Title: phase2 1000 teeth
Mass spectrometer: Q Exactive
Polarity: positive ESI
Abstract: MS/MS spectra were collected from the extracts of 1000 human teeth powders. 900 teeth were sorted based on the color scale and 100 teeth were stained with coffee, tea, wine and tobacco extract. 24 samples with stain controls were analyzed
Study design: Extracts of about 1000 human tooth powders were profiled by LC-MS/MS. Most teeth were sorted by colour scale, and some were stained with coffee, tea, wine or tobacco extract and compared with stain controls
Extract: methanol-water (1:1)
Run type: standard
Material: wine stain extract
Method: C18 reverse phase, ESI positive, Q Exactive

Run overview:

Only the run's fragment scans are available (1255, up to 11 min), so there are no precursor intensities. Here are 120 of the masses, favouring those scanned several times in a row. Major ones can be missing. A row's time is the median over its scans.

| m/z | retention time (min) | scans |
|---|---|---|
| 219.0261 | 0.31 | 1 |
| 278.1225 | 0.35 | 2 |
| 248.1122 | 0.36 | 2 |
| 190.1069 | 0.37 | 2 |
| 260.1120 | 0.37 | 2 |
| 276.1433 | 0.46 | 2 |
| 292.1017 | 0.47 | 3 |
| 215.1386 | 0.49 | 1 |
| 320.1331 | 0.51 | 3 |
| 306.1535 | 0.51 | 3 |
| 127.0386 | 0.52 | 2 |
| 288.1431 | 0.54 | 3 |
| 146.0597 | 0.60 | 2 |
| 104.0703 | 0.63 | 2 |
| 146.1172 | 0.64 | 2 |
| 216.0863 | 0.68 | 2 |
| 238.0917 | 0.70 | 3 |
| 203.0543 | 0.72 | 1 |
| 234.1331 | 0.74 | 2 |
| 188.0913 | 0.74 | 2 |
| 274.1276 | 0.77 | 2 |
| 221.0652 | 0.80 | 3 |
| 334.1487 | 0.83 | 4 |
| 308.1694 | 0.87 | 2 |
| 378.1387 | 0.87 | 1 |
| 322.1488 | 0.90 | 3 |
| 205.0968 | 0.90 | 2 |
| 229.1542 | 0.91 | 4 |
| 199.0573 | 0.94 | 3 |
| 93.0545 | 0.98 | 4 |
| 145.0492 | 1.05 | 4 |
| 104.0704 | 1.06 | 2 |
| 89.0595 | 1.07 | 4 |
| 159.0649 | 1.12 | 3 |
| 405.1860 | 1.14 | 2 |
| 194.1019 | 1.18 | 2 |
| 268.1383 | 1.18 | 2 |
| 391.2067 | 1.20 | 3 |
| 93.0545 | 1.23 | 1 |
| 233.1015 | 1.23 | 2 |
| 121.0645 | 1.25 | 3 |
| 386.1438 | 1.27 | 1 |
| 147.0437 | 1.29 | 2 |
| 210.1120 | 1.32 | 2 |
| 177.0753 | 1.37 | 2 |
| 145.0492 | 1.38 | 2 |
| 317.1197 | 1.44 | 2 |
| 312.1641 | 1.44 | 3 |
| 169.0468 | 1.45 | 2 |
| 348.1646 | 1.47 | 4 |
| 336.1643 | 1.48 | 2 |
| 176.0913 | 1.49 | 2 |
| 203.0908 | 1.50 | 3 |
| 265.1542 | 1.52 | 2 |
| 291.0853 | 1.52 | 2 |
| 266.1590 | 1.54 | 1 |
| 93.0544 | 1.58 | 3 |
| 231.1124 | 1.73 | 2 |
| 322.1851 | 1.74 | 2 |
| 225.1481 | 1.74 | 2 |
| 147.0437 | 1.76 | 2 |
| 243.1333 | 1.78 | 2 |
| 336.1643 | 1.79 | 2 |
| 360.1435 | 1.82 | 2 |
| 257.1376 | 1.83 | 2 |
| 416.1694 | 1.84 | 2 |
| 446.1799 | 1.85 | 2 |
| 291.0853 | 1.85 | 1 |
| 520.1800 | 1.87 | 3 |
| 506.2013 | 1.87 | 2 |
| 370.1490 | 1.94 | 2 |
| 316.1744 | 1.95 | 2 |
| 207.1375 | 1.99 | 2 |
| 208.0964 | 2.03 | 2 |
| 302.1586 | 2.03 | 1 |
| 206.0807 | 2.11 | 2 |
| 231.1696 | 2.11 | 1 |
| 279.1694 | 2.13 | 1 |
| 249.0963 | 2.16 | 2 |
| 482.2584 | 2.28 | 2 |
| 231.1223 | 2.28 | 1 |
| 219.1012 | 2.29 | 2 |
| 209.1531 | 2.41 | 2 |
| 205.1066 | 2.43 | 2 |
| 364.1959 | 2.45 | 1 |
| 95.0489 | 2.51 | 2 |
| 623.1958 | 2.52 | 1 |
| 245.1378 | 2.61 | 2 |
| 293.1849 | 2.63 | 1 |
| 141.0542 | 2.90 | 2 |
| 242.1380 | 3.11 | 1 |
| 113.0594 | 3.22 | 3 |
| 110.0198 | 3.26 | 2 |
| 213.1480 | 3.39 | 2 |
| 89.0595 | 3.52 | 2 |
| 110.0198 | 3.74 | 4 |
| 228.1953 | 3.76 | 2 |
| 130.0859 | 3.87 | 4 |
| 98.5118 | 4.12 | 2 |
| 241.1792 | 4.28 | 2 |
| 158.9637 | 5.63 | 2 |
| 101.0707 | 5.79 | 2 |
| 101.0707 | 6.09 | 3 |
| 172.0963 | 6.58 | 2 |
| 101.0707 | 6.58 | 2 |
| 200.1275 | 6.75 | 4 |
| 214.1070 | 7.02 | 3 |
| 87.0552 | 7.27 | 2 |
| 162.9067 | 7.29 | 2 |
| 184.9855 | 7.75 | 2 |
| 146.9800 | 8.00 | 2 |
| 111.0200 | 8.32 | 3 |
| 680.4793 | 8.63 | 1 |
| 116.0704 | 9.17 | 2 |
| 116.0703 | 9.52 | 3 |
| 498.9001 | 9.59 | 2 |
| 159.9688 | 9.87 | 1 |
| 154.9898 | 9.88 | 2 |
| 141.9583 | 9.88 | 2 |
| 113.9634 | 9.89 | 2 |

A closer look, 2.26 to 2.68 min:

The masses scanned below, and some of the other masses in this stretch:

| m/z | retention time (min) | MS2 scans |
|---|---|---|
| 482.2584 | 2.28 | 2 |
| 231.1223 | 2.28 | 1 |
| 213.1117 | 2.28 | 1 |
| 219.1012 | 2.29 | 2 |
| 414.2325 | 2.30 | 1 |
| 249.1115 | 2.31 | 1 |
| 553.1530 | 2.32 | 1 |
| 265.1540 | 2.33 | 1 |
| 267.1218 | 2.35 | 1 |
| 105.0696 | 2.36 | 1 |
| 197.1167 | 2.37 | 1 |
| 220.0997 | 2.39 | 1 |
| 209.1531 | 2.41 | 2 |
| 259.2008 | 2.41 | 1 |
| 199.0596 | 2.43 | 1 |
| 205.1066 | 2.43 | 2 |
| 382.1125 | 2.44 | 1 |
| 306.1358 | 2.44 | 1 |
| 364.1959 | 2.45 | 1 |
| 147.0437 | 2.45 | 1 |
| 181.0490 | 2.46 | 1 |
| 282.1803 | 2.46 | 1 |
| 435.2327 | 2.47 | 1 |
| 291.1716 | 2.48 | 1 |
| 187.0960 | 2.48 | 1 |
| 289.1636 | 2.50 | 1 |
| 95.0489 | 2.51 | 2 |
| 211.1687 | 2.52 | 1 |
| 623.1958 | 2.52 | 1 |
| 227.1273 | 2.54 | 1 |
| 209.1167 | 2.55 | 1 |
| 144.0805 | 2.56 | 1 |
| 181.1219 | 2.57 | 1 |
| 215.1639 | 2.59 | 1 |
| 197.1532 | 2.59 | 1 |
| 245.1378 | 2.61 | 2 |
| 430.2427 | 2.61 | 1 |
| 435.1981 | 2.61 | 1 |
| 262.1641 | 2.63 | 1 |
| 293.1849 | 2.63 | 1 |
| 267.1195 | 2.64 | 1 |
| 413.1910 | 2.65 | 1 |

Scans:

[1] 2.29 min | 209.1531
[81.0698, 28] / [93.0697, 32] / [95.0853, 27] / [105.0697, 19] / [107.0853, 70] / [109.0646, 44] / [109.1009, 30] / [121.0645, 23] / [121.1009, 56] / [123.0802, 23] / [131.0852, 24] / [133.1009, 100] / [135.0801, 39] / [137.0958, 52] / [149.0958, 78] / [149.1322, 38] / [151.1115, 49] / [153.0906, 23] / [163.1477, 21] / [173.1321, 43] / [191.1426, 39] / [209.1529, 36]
The ion is C13H21O2+.
Peaks:
- 81.0698 C6H9+ loss of C7H12O2
- 93.0697 C7H9+ loss of C6H12O2
- 95.0853 C7H11+ loss of C6H10O2
- 105.0697 C8H9+ loss of C5H12O2
- 107.0853 C8H11+ loss of C5H10O2
- 109.0646 C7H9O+ loss of C6H12O
- 109.1009 C8H13+ loss of C5H8O2
- 121.0645 C8H9O+ loss of C5H12O
- 121.1009 C9H13+ loss of C4H8O2
- 123.0802 C8H11O+ loss of C5H10O
- 131.0852 C10H11+
- 133.1009 C10H13+ loss of C3H8O2
- 135.0801 C9H11O+ loss of C4H10O
- 137.0958 C9H13O+ loss of C4H8O
- 149.0958 C10H13O+ loss of C3H8O
- 149.1322 C11H17+ loss of C2H4O2
- 151.1115 C10H15O+ loss of C3H6O
- 153.0906 C9H13O2+ loss of C4H8
- 163.1477 C12H19+ loss of CH2O2
- 173.1321 C13H17+ loss of 2 H2O
- 191.1426 C13H19O+ loss of H2O
- 209.1529 precursor

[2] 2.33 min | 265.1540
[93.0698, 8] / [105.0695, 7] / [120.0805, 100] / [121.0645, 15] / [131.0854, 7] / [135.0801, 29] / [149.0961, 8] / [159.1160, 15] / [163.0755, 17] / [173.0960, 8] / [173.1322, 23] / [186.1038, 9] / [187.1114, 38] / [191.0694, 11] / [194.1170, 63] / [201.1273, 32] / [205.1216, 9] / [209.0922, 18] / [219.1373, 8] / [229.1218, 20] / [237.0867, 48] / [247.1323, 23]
Likely formula C14H20N2O3 ([M+H]+, ion C14H21N2O3+). Class: Carboxylic acids and derivatives.
Peaks:
- 93.0698 C7H9+ loss of C7H12N2O3
- 105.0695 C8H9+ loss of C6H12N2O3
- 120.0805 C8H10N+ loss of C6H11NO3
- 121.0645 C8H9O+ loss of C6H12N2O2
- 131.0854 C10H11+ loss of C4H10N2O3
- 135.0801 C9H11O+ loss of C5H10N2O2
- 149.0961 C10H13O+ loss of C4H8N2O2
- 159.1160 C12H15+ loss of C2H6N2O3
- 163.0755 C10H11O2+ loss of C4H10N2O
- 173.0960 C12H13O+ loss of C2H8N2O2
- 173.1322 C13H17+ loss of CH4N2O3
- 187.1114 C13H15O+ loss of CH6N2O2
- 191.0694 C11H11O3+ loss of C3H10N2
- 194.1170 C11H16NO2+ loss of C3H5NO
- 205.1216 C13H17O2+ loss of CH4N2O
- 209.0922 C10H13N2O3+ loss of C4H8

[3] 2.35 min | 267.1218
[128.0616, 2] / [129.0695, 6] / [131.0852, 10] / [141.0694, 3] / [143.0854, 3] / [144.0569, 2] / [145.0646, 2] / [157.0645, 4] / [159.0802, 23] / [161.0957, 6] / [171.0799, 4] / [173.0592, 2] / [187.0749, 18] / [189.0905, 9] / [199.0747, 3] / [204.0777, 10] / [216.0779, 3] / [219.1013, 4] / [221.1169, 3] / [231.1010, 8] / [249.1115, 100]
Likely formula C14H18O5 ([M+H]+, ion C14H19O5+).
Peaks:
- 129.0695 C10H9+ loss of C4H10O5
- 131.0852 C10H11+ loss of C4H8O5
- 157.0645 C11H9O+
- 159.0802 C11H11O+ loss of C3H8O4
- 161.0957 C11H13O+ loss of C3H6O4
- 171.0799 C12H11O+
- 187.0749 C12H11O2+
- 189.0905 C12H13O2+ loss of C2H6O3
- 219.1013 C13H15O3+ loss of CH4O2
- 231.1010 C14H15O3+ loss of 2 H2O
- 249.1115 C14H17O4+ loss of H2O

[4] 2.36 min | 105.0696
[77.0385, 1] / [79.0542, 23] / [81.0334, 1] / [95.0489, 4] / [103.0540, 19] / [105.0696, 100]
The ion is C8H9+.
Peaks:
- 79.0542 C6H7+ loss of C2H2
- 105.0696 precursor

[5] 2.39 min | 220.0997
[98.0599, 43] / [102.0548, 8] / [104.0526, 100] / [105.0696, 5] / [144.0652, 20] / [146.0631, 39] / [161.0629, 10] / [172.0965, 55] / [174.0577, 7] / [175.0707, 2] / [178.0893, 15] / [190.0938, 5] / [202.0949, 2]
[M+H]+ of C9H17NO3S, probably ethyl 2-acetamido-4-methylsulfanylbutanoate, CCOC(=O)C(CCSC)NC(C)=O. Class: Carboxylic acids and derivatives.
Peaks:
- 98.0599 C5H8NO+ loss of C4H10O2S
- 102.0548 C4H8NO2+ loss of C5H10OS
- 104.0526 C4H10NS+ loss of C5H8O3
- 105.0696 C8H9+
- 144.0652 C6H10NO3+ from *C(NC(C)=O)C(=O)OCC
- 146.0631 C6H12NOS+ from *C(CCSC)NC(C)=O
- 161.0629 C7H13O2S+ from *C(CCSC)C(=O)OCC
- 172.0965 C8H14NO3+ loss of CH4S
- 174.0577 C7H12NO2S+ loss of C2H6O
- 178.0893 C7H16NO2S+ loss of C2H2O
Chance of each structure for C9H17NO3S [M+H]+:
- ethyl 2-acetamido-4-methylsulfanylbutanoate, CCOC(=O)C(CCSC)NC(C)=O: 71%
- none of these: 29%

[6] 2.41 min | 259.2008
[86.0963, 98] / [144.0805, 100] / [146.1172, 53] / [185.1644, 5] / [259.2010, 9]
Ion formula probably C13H27N2O3+. Class: Carboxylic acids and derivatives.
Peaks:
- 86.0963 C5H12N+ loss of C8H15NO3
- 146.1172 C7H16NO2+ loss of C6H11NO
- 185.1644 C10H21N2O+ loss of C3H6O2
- 259.2010 precursor

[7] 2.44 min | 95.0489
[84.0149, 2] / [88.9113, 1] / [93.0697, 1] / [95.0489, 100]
Ion formula probably C6H7O+. Possibly formed in the source.

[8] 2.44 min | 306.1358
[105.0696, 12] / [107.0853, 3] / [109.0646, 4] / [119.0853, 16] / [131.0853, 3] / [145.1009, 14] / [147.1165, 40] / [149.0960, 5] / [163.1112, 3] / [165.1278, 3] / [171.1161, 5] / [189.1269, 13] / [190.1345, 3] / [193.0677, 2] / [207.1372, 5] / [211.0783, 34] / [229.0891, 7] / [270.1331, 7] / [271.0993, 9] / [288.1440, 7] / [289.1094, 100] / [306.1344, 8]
Losses from the precursor: NH3 to 289.1094. Low-mass fragments fit 149.0960 C10H13O+, 147.1165 C11H15+, 145.1009 C11H13+, 119.0853 C9H11+, 105.0696 C8H9+. Tentative formulas, best first: C13H24NO5S+, score 0.38. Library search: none. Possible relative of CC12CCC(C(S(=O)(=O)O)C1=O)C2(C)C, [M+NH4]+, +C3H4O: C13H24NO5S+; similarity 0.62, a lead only.

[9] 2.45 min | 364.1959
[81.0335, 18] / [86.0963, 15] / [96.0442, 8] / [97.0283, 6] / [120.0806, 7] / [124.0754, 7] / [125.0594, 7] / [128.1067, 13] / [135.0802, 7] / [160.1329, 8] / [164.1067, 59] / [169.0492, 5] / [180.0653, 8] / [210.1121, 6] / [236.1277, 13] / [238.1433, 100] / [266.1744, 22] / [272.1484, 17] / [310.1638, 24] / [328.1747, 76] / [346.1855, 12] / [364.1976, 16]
Ion formula probably C16H30NO8+.
Peaks:
- 81.0335 C5H5O+
- 86.0963 C5H12N+
- 96.0442 C5H6NO+
- 97.0283 C5H5O2+
- 120.0806 C8H10N+
- 124.0754 C7H10NO+
- 125.0594 C7H9O2+
- 128.1067 C7H14NO+
- 135.0802 C9H11O+
- 160.1329 C8H18NO2+
- 164.1067 C10H14NO+
- 169.0492 C8H9O4+
- 180.0653 C9H10NO3+
- 236.1277 C13H18NO3+
- 238.1433 C13H20NO3+
- 266.1744 C15H24NO3+
- 272.1484 C13H22NO5+ loss of C3H8O3
- 310.1638 C16H24NO5+ loss of 3 H2O
- 328.1747 C16H26NO6+ loss of 2 H2O
- 346.1855 C16H28NO7+ loss of H2O
- 364.1976 precursor

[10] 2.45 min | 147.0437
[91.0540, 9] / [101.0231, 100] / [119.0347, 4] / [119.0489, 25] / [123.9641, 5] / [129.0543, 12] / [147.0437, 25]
The ion is C9H7O2+. Some main peaks are unassigned, so the spectrum may be mixed.

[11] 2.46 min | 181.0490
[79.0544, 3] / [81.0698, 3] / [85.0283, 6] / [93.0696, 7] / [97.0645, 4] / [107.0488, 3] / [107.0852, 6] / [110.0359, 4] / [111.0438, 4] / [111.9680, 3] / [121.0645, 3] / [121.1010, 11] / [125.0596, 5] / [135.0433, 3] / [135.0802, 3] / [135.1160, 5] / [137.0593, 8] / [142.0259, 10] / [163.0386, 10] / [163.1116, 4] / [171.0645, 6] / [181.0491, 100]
The ion is C9H9O4+.
Peaks:
- 79.0544 C6H7+ loss of C3H2O4
- 81.0698 C6H9+ loss of C3O4
- 85.0283 C4H5O2+ loss of C5H4O2
- 93.0696 C7H9+ loss of C2O4
- 97.0645 C6H9O+ loss of C3O3
- 107.0488 C7H7O+ loss of C2H2O3
- 110.0359 C6H6O2+•
- 111.0438 C6H7O2+ loss of C3H2O2
- 125.0596 C7H9O2+ loss of C2O2
- 135.0433 C8H7O2+ loss of CH2O2
- 137.0593 C8H9O2+ loss of CO2
- 142.0259 C6H6O4+•
- 163.0386 C9H7O3+ loss of H2O
- 181.0491 precursor

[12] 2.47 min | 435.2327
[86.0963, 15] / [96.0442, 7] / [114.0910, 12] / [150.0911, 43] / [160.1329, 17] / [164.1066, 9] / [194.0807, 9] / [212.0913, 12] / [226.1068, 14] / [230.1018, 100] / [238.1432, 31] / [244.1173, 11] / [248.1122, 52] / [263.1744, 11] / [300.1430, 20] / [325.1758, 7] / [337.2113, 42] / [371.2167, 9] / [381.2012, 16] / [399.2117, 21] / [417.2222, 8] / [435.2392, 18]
Losses from the precursor: 2 H2O to 399.2117, 3 H2O to 381.2012. Tentative formulas, best first: C19H35N2O9+, score 0.88. If right, neutral C19H34N2O9, [M+H]+. Assuming C19H35N2O9+: fragments: 417.2222 C19H33N2O8+, 399.2117 C19H31N2O7+, 381.2012 C19H29N2O6+, 371.2167 C18H31N2O6+, 337.2113 C18H29N2O4+, 325.1758 C16H25N2O5+, 300.1430 C14H22NO6+, 248.1122 C10H18NO6+, 244.1173 C11H18NO5+, 238.1432 C13H20NO3+, 230.1018 C10H16NO5+, 226.1068 C11H16NO4+, 212.0913 C10H14NO4+, 194.0807 C10H12NO3+, 164.1066 C10H14NO+, 160.1329 C8H18NO2+, 150.0911 C9H12NO+, 114.0910 C6H12NO+, 96.0442 C5H6NO+, 86.0963 C5H12N+. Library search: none.

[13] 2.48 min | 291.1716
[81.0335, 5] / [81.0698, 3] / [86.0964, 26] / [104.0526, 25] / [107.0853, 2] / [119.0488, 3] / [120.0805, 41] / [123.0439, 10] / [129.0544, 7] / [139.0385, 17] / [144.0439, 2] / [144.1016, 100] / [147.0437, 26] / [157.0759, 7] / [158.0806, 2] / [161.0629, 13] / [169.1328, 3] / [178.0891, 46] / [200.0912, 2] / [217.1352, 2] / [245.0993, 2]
Low-mass fragments fit 157.0759 C10H9N2+, 144.1016 C7H14NO2+, 139.0385 C7H7O3+, 129.0544 C6H9O3+, 123.0439 C7H7O2+, 120.0805 C8H10N+, 86.0964 C5H12N+. Commonly read as 120.0805 (phenylalanine immonium), 86.0964 (leucine or isoleucine immonium), though other structures fit. No confident formula. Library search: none.

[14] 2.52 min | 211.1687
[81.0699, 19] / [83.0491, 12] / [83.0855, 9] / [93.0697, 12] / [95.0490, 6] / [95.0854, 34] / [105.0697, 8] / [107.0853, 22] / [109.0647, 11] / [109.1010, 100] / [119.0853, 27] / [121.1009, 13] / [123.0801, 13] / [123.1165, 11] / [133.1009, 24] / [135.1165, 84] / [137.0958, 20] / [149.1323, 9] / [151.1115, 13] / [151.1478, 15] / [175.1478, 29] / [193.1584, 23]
The ion is C13H23O2+.
Peaks:
- 81.0699 C6H9+ loss of C7H14O2
- 83.0491 C5H7O+ loss of C8H16O
- 83.0855 C6H11+ loss of C7H12O2
- 93.0697 C7H9+ loss of C6H14O2
- 95.0490 C6H7O+ loss of C7H16O
- 95.0854 C7H11+ loss of C6H12O2
- 105.0697 C8H9+
- 107.0853 C8H11+ loss of C5H12O2
- 109.0647 C7H9O+ loss of C6H14O
- 109.1010 C8H13+ loss of C5H10O2
- 121.1009 C9H13+ loss of C4H10O2
- 123.0801 C8H11O+ loss of C5H12O
- 123.1165 C9H15+ loss of C4H8O2
- 133.1009 C10H13+
- 135.1165 C10H15+ loss of C3H8O2
- 137.0958 C9H13O+ loss of C4H10O
- 149.1323 C11H17+ loss of C2H6O2
- 151.1115 C10H15O+ loss of C3H8O
- 151.1478 C11H19+ loss of C2H4O2
- 175.1478 C13H19+ loss of 2 H2O
- 193.1584 C13H21O+ loss of H2O

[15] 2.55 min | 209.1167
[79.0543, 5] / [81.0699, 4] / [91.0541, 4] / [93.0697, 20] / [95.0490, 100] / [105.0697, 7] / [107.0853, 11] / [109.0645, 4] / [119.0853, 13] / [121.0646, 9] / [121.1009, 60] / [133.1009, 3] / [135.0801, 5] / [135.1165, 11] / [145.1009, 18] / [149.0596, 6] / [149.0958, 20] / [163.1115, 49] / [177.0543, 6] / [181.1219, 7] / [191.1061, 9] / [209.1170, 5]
The ion is C12H17O3+.
Peaks:
- 79.0543 C6H7+ loss of C6H10O3
- 81.0699 C6H9+ loss of C6H8O3
- 93.0697 C7H9+ loss of C5H8O3
- 95.0490 C6H7O+ loss of C6H10O2
- 105.0697 C8H9+ loss of C4H8O3
- 107.0853 C8H11+ loss of C4H6O3
- 109.0645 C7H9O+ loss of C5H8O2
- 119.0853 C9H11+ loss of C3H6O3
- 121.0646 C8H9O+ loss of C4H8O2
- 121.1009 C9H13+ loss of C3H4O3
- 135.0801 C9H11O+ loss of C3H6O2
- 135.1165 C10H15+ loss of C2H2O3
- 145.1009 C11H13+ loss of CH2O2 + H2O
- 149.0596 C9H9O2+ loss of C3H8O
- 149.0958 C10H13O+ loss of C2H4O2
- 163.1115 C11H15O+ loss of CH2O2
- 181.1219 C11H17O2+ loss of CO
- 191.1061 C12H15O2+ loss of H2O
- 209.1170 precursor

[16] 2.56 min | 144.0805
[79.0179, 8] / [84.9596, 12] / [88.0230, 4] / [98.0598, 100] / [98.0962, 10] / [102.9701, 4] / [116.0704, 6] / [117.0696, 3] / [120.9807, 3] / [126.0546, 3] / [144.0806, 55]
Ion formula probably C10H10N+. Possibly formed in the source.

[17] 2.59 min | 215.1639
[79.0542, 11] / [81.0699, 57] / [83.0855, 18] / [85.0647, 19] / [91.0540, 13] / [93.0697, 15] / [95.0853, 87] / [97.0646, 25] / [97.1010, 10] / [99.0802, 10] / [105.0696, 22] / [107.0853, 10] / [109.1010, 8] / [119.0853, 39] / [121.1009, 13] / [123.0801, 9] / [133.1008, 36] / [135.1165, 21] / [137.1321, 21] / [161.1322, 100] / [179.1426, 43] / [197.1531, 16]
Likely formula C12H22O3 ([M+H]+, ion C12H23O3+).
Peaks:
- 79.0542 C6H7+
- 81.0699 C6H9+ loss of C6H14O3
- 83.0855 C6H11+ loss of C6H12O3
- 85.0647 C5H9O+ loss of C7H14O2
- 91.0540 C7H7+
- 93.0697 C7H9+
- 95.0853 C7H11+ loss of C5H12O3
- 97.0646 C6H9O+ loss of C6H14O2
- 97.1010 C7H13+ loss of C5H10O3
- 99.0802 C6H11O+ loss of C6H12O2
- 105.0696 C8H9+
- 107.0853 C8H11+
- 109.1010 C8H13+ loss of C4H10O3
- 119.0853 C9H11+
- 121.1009 C9H13+
- 133.1008 C10H13+
- 135.1165 C10H15+
- 137.1321 C10H17+ loss of C2H6O3
- 161.1322 C12H17+ loss of 3 H2O
- 179.1426 C12H19O+ loss of 2 H2O
- 197.1531 C12H21O2+ loss of H2O

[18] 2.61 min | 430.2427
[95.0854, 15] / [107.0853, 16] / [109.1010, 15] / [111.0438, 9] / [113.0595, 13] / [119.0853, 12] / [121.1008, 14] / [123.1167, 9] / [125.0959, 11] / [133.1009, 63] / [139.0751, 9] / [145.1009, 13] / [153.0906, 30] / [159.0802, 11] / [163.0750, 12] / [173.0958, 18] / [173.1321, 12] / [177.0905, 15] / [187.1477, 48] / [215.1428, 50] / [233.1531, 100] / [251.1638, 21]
Likely formula C21H32O8 ([M+NH4]+, ion C21H36NO8+). Class: Prenol lipids.
Peaks:
- 95.0854 C7H11+
- 107.0853 C8H11+
- 109.1010 C8H13+
- 111.0438 C6H7O2+
- 113.0595 C6H9O2+
- 119.0853 C9H11+
- 121.1008 C9H13+
- 123.1167 C9H15+
- 125.0959 C8H13O+
- 133.1009 C10H13+
- 139.0751 C8H11O2+
- 145.1009 C11H13+
- 153.0906 C9H13O2+
- 159.0802 C11H11O+
- 163.0750 C10H11O2+
- 173.0958 C12H13O+
- 173.1321 C13H17+
- 177.0905 C11H13O2+
- 187.1477 C14H19+
- 215.1428 C15H19O+
- 233.1531 C15H21O2+ loss of C6H15NO6
- 251.1638 C15H23O3+ loss of C6H13NO5

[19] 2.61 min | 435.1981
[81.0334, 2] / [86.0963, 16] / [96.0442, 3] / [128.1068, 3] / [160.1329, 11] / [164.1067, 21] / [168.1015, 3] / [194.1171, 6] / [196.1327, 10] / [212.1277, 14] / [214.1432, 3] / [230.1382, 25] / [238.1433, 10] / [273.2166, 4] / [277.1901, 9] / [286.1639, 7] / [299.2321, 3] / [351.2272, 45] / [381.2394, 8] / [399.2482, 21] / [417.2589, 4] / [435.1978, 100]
Elutes with scan 18, and together they fit one molecule, C21H32O8, as [M+NH4]+ there and [M+Na]+ here. Going by this scan only: Low-mass fragments fit 164.1067 C10H14NO+, 160.1329 C8H18NO2+, 128.1068 C7H14NO+, 96.0442 C5H6NO+, 86.0963 C5H12N+, 81.0334 C5H5O+. Commonly read as 86.0963 (leucine or isoleucine immonium), though other structures fit. No confident formula. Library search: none.

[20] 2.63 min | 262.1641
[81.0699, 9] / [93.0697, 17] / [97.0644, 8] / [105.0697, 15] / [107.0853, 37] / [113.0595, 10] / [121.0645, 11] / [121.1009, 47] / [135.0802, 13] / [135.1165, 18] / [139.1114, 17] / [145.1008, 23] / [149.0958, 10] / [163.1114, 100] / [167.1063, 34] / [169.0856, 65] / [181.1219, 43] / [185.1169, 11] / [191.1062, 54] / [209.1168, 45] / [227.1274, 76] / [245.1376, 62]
Likely formula C12H20O5 ([M+NH4]+, ion C12H24NO5+).
Peaks:
- 81.0699 C6H9+ loss of C6H15NO5
- 93.0697 C7H9+
- 97.0644 C6H9O+ loss of C6H15NO4
- 105.0697 C8H9+
- 107.0853 C8H11+
- 113.0595 C6H9O2+ loss of C6H15NO3
- 121.0645 C8H9O+
- 121.1009 C9H13+
- 135.0802 C9H11O+
- 135.1165 C10H15+
- 139.1114 C9H15O+ loss of C3H9NO4
- 145.1008 C11H13+
- 149.0958 C10H13O+
- 163.1114 C11H15O+
- 167.1063 C10H15O2+
- 169.0856 C9H13O3+
- 181.1219 C11H17O2+
- 185.1169 C10H17O3+ loss of C2H7NO2
- 191.1062 C12H15O2+
- 209.1168 C12H17O3+ loss of 2 H2O + NH3
- 227.1274 C12H19O4+ loss of H2O + NH3
- 245.1376 C12H21O5+ loss of NH3

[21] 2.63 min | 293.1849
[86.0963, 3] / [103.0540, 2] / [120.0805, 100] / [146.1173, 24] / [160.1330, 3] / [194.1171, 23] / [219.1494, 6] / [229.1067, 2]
Likely formula C16H24N2O3 ([M+H]+, ion C16H25N2O3+). Class: Carboxylic acids and derivatives.
Peaks:
- 120.0805 C8H10N+ loss of C8H15NO3
- 146.1173 C7H16NO2+ loss of C9H9NO
- 194.1171 C11H16NO2+ loss of C5H9NO
- 219.1494 C13H19N2O+ loss of C3H6O2
Chance of each structure for C16H24N2O3 [M+H]+:
- COC(=O)C(CC(C)C)NC(=O)C(N)Cc1ccccc1: 46%
- COC(=O)C(Cc1ccccc1)NC(=O)C(N)CC(C)C: 7%
- CCC(C)C(NC(=O)C(N)Cc1ccccc1)C(=O)OC (in silico): 3%
- none of these: 44%

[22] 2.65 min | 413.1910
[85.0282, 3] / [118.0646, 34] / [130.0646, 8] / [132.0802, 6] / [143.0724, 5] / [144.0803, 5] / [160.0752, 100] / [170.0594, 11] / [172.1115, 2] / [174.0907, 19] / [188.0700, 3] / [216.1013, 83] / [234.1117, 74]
Likely Ethyl 2-hydroxy-3-(3-indolyl)propanoate glucoside, CCOC(=O)C(Cc1c[nH]c2ccccc12)OC1OC(CO)C(O)C(O)C1O or a close isomer (C19H25NO8, [M+NH4]+).
Peaks:
- 118.0646 C8H8N+
- 130.0646 C9H8N+
- 132.0802 C9H10N+
- 144.0803 C10H10N+
- 160.0752 C10H10NO+
- 170.0594 C11H8NO+
- 174.0907 C11H12NO+
- 216.1013 C13H14NO2+ loss of C6H15NO6
- 234.1117 C13H16NO3+ loss of C6H13NO5

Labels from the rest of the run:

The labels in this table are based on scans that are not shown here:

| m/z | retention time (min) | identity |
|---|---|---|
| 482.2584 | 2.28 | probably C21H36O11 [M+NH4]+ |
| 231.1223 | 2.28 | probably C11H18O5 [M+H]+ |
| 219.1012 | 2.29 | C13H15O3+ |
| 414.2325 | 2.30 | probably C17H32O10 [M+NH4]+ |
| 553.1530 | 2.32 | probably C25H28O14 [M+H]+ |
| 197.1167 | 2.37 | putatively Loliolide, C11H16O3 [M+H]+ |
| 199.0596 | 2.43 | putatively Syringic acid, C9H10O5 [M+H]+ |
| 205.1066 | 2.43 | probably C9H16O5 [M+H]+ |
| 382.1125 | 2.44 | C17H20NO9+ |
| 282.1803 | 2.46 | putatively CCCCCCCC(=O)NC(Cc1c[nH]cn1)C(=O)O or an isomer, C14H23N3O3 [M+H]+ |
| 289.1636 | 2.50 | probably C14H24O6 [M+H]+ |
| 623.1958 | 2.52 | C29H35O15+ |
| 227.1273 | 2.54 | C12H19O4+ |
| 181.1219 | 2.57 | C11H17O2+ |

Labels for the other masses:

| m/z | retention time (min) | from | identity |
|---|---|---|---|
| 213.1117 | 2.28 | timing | probably [M+H-H2O]+ of the molecule that gives 231.1223 (C11H18O5) |
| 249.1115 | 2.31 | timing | probably [M+H-H2O]+ of the molecule that gives 267.1218 (C14H18O5) |
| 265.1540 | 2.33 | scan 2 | probably C14H20N2O3 [M+H]+ |
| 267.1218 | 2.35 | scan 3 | probably C14H18O5 [M+H]+ |
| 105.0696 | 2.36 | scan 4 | C8H9+ |
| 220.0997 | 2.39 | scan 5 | likely ethyl 2-acetamido-4-methylsulfanylbutanoate, C9H17NO3S [M+H]+ |
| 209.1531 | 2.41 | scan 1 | C13H21O2+ |
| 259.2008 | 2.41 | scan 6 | tentatively C13H27N2O3+ |
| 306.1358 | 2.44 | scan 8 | unknown |
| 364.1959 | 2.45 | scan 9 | tentatively C16H30NO8+ |
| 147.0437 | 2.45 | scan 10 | probably C9H7O2+ (the spectrum may be mixed) |
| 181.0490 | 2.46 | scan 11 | C9H9O4+ |
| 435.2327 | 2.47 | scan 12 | unknown |
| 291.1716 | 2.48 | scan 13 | unknown |
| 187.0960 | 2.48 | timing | probably [M+H-H2O]+ of the molecule that gives 205.1066 (C9H16O5) |
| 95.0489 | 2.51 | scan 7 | tentatively C6H7O+ |
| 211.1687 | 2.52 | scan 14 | C13H23O2+ |
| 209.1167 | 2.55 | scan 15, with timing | probably [M+H-2H2O]+ of the molecule that gives 262.1641 (C12H20O5) |
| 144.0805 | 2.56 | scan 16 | tentatively C10H10N+ |
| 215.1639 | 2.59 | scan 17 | probably C12H22O3 [M+H]+ |
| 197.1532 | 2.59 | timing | probably [M+H-H2O]+ of the molecule that gives 215.1639 (C12H22O3) |
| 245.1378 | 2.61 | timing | probably [M+H]+ of the molecule that gives 262.1641 (C12H20O5) |
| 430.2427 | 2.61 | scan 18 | probably C21H32O8 [M+NH4]+ |
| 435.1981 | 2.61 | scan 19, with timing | probably [M+Na]+ of the molecule that gives 430.2427 (C21H32O8) |
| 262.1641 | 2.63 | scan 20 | probably C12H20O5 [M+NH4]+ |
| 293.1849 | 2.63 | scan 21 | probably C16H24N2O3 [M+H]+ |
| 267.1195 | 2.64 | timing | probably [M+Na]+ of the molecule that gives 262.1641 (C12H20O5) |
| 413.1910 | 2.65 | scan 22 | likely Ethyl 2-hydroxy-3-(3-indolyl)propanoate glucoside or an isomer, C19H25NO8 [M+NH4]+ |

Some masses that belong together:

- At 2.28 min, 2 masses probably come from one molecule, C11H18O5: 231.1223 [M+H]+ and 213.1117 [M+H-H2O]+.
- At 2.35 min, 2 masses probably come from one molecule, C14H18O5: 267.1218 [M+H]+ and 249.1115 [M+H-H2O]+.
- At 2.43 min, 2 masses probably come from one molecule, C9H16O5: 205.1066 [M+H]+ and 187.0960 [M+H-H2O]+.
- At 2.59 min, 2 masses probably come from one molecule, C12H22O3: 215.1639 [M+H]+ and 197.1532 [M+H-H2O]+.
- At 2.61 min, 2 masses probably come from one molecule, C21H32O8: 430.2427 [M+NH4]+ and 435.1981 [M+Na]+.
- At 2.63 min, 4 masses probably come from one molecule, C12H20O5: 262.1641 [M+NH4]+, 245.1378 [M+H]+, 267.1195 [M+Na]+ and 209.1167 [M+H-2H2O]+.